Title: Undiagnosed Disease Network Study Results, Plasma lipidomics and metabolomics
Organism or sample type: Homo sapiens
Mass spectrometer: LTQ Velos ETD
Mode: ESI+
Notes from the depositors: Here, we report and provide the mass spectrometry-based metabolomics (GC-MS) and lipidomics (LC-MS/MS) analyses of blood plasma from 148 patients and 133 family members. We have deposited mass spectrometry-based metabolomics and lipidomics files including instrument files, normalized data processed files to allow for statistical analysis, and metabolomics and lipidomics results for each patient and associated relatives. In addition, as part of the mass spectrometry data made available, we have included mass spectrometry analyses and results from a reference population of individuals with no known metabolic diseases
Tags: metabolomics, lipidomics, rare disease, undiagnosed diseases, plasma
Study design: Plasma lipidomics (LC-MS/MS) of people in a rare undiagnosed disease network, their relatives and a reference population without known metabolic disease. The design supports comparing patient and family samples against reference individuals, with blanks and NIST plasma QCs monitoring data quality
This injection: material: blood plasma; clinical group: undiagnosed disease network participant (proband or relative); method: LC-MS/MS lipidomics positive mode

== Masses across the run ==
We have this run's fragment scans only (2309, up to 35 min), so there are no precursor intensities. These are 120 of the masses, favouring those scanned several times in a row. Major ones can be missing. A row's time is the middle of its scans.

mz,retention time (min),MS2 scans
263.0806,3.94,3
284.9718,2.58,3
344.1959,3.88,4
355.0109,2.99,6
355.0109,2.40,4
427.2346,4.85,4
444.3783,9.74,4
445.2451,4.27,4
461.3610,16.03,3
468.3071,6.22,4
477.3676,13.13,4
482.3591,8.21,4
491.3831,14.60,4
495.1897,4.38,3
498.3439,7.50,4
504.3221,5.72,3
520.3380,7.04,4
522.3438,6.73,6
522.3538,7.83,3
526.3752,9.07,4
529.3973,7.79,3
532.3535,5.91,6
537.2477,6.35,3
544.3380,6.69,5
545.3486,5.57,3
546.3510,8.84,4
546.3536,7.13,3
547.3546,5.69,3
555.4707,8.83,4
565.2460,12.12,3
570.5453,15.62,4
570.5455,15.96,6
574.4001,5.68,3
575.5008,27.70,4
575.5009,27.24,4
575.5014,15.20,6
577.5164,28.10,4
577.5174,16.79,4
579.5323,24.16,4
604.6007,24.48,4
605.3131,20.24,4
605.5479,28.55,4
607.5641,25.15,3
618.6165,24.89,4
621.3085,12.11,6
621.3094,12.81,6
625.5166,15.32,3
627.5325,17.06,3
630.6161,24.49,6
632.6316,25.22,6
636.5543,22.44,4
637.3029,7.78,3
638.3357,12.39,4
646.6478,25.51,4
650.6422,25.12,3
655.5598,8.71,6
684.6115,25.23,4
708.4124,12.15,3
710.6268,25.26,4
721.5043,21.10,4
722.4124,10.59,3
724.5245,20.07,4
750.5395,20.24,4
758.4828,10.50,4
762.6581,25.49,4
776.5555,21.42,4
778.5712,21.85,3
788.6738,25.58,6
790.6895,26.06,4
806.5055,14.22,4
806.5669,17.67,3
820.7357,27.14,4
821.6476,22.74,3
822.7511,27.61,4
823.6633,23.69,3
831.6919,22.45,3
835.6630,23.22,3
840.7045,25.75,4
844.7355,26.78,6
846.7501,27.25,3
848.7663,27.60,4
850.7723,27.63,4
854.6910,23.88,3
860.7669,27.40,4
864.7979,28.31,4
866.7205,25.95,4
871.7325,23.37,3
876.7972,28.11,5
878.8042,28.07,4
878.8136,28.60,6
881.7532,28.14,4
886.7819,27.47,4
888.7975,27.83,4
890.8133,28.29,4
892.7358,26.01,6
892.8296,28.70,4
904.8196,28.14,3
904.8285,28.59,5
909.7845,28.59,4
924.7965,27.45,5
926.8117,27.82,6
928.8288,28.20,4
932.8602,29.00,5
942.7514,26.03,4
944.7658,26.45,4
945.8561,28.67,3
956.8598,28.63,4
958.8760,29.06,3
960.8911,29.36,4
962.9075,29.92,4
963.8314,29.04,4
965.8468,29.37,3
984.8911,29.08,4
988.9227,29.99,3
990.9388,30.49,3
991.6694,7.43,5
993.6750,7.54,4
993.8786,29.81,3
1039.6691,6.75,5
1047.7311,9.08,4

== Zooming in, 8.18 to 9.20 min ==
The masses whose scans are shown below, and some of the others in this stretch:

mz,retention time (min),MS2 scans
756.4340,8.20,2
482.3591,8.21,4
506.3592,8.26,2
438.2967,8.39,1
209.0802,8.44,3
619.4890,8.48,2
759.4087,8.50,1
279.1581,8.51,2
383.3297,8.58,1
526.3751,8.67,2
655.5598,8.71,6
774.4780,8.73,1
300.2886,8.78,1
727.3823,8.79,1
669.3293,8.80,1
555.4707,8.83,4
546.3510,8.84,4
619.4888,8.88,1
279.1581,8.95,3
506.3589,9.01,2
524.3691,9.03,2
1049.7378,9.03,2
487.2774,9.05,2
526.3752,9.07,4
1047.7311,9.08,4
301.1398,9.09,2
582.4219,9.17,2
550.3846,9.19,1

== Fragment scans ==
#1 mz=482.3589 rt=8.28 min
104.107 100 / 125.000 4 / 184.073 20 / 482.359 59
Likely the lipid LPC O-16:0 (C24H52NO6P, [M+H]+).
Annotated peaks:
  104.107: C5H14NO+
  184.073: C5H15NO4P+
  482.359: C24H53NO6P+ (precursor)

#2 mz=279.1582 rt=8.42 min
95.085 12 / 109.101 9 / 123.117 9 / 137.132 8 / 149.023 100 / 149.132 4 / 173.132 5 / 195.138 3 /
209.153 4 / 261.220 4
Ion C16H23O4+, likely [M+H]+ of C16H22O4; structure open. Class: Benzene and substituted derivatives.
Annotated peaks:
  95.085: C7H11+ (C9H12O4 lost)
  109.101: C8H13+ (C8H10O4 lost)
  123.117: C9H15+ (C7H8O4 lost)
  137.132: C10H17+ (C6H6O4 lost)
  149.023: C8H5O3+ (C8H18O lost)
  149.132: C11H17+ (C5H6O4 lost)
  173.132: C13H17+ (C3H6O4 lost)
  209.153: C13H21O2+ (C3H2O2 lost)

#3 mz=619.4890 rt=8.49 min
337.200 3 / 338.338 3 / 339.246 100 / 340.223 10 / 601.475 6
Best ion formula, uncertain: C36H68NaO6+. A better scan would help confirm this.

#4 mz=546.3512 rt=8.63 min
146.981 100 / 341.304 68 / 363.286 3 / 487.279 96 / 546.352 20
Likely the lipid LPC 18:0 (C26H54NO7P, [M+Na]+).
Annotated peaks:
  146.981: C2H5NaO4P+
  341.304: C21H41O3+
  487.279: C23H45NaO7P+ (C3H9N lost)
  546.352: C26H54NNaO7P+ (precursor)

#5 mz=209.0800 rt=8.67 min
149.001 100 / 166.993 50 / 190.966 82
Composition C11H13O4+; not identified further. A better scan would help confirm this. Some main peaks are unassigned, so the spectrum may be mixed.

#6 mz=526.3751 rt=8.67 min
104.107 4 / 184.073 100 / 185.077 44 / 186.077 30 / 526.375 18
Composition C26H55NO7P+; not identified further. Class: Glycerophospholipids. The selected precursor is its M+2 isotope peak.

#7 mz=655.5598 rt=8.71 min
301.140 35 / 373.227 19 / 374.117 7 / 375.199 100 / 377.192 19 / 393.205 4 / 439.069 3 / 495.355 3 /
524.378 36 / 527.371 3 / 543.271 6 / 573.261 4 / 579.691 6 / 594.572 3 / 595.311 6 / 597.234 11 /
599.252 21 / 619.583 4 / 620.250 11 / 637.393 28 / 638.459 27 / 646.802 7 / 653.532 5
Best ion formula, uncertain: C38H75N2O6+. A better scan would help confirm this. Some main peaks are unassigned, so the spectrum may be mixed.

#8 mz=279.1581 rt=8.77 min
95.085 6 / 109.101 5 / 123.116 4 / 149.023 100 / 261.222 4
[M+H]+ of C16H22O4; a weak lead is Dibutyl phthalate, CCCCOC(=O)c1ccccc1C(=O)OCCCC or something close to it. Class: Benzene and substituted derivatives.
Annotated peaks:
  95.085: C7H11+ (C9H12O4 lost)
  109.101: C8H13+ (C8H10O4 lost)
  149.023: C8H5O3+ (C8H18O lost)

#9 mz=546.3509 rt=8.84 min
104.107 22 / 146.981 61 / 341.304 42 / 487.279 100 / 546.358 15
Tentatively the lipid LPC 18:0 (C26H54NO7P, [M+Na]+).
Annotated peaks:
  104.107: C5H14NO+
  146.981: C2H5NaO4P+
  341.304: C21H41O3+
  487.279: C23H45NaO7P+ (C3H9N lost)
  546.358: C26H54NNaO7P+ (precursor)

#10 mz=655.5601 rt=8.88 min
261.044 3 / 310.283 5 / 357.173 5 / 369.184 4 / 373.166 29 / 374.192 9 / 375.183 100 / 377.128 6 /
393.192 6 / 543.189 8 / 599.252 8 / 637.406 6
Best ion formula, uncertain: C38H75N2O6+. A better scan would help confirm this. Some main peaks are unassigned, so the spectrum may be mixed.

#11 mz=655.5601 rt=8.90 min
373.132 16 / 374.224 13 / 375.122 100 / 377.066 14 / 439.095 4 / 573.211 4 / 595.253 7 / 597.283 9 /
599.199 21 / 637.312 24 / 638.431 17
Best ion formula, uncertain: C38H75N2O6+. A better scan would help confirm this. Some main peaks are unassigned, so the spectrum may be mixed.

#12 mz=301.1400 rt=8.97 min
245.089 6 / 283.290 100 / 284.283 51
Best ion formula, uncertain: C16H22NaO4+.

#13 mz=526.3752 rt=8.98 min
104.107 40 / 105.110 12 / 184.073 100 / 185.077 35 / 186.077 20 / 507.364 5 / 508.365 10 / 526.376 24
Composition C26H55NO7P+; not identified further. Class: Glycerophospholipids. The selected precursor is its M+2 isotope peak.

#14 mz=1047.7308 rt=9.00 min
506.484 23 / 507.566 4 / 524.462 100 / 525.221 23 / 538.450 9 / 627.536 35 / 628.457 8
Composition C52H109N2O14P2+; not identified further. A better scan would help confirm this. Some main peaks are unassigned, so the spectrum may be mixed.

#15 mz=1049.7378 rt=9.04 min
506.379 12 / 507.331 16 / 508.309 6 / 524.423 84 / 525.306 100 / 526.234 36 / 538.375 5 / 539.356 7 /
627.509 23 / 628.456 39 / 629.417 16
Composition C52H109N2O14P2+; not identified further. The selected precursor is its M+2 isotope peak.

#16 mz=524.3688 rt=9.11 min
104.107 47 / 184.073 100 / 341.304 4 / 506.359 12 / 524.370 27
Lipid: LPC 18:0 (C26H54NO7P, [M+H]+).
Annotated peaks:
  104.107: C5H14NO+
  184.073: C5H15NO4P+
  506.359: C26H53NO6P+ (H2O lost)
  524.370: C26H55NO7P+ (precursor)

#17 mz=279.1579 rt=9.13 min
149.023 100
[M+H]+ of C16H22O4; a weak lead is Dibutyl phthalate, CCCCOC(=O)c1ccccc1C(=O)OCCCC or something close to it. Class: Benzene and substituted derivatives.
Annotated peaks:
  149.023: C8H5O3+ (C8H18O lost)

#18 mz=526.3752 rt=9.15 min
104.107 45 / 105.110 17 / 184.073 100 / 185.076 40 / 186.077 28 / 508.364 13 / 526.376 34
Composition C26H55NO7P+; not identified further. Class: Glycerophospholipids. The selected precursor is its M+2 isotope peak.

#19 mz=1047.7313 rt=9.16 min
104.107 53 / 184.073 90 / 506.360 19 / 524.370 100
Elutes with scan 16, and together they fit one molecule, C26H54NO7P, as [M+H]+ there and [2M+H]+ here. The ion is then C52H109N2O14P2+.
Annotated peaks:
  104.107: C5H14NO+
  184.073: C5H15NO4P+

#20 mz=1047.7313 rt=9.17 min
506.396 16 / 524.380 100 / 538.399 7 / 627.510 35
Elutes with scan 16, and the two masses fit one molecule, C26H54NO7P, as [M+H]+ there and [2M+H]+ here. The ion is then C52H109N2O14P2+.

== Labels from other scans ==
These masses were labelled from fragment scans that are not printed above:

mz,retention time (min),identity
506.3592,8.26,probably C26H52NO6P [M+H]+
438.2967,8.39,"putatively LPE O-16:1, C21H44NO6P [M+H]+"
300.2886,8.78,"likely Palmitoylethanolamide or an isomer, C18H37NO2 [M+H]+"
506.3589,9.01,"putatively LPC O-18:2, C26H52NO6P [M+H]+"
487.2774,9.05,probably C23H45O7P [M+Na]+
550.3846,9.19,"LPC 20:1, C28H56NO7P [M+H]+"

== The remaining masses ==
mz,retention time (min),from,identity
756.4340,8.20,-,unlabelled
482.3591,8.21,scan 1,"likely LPC O-16:0, C24H52NO6P [M+H]+"
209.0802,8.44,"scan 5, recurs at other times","probably C11H13O4+ (the spectrum may be mixed) (perhaps background, or a peak's tail)"
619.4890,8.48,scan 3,tentatively C36H68NaO6+
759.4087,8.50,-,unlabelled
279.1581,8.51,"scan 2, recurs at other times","probably C16H22O4 [M+H]+ (perhaps background, or a peak's tail)"
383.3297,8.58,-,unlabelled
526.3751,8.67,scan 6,perhaps an isotope peak of C26H55NO7P+
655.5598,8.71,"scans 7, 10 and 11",tentatively C38H75N2O6+ (the spectrum may be mixed)
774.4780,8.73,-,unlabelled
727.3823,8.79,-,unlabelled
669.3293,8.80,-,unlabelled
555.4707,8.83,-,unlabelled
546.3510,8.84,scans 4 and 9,"likely LPC 18:0, C26H54NO7P [M+Na]+"
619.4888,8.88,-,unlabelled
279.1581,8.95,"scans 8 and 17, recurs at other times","tentatively Dibutyl phthalate or an isomer, C16H22O4 [M+H]+, usually a lab contaminant (perhaps background, or a peak's tail)"
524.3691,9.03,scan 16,"LPC 18:0, C26H54NO7P [M+H]+"
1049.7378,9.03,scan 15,perhaps an isotope peak of C52H109N2O14P2+
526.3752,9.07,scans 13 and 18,perhaps an isotope peak of C26H55NO7P+
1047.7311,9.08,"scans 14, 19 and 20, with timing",probably [2M+H]+ of the molecule that gives 524.3691 (LPC 18:0)
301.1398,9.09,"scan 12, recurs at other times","tentatively C16H22NaO4+ (perhaps background, or a peak's tail)"
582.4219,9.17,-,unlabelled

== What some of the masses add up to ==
- At 9.03 min, 2 masses probably come from one molecule, LPC 18:0 (C26H54NO7P): 524.3691 [M+H]+ and 1047.7311 [2M+H]+.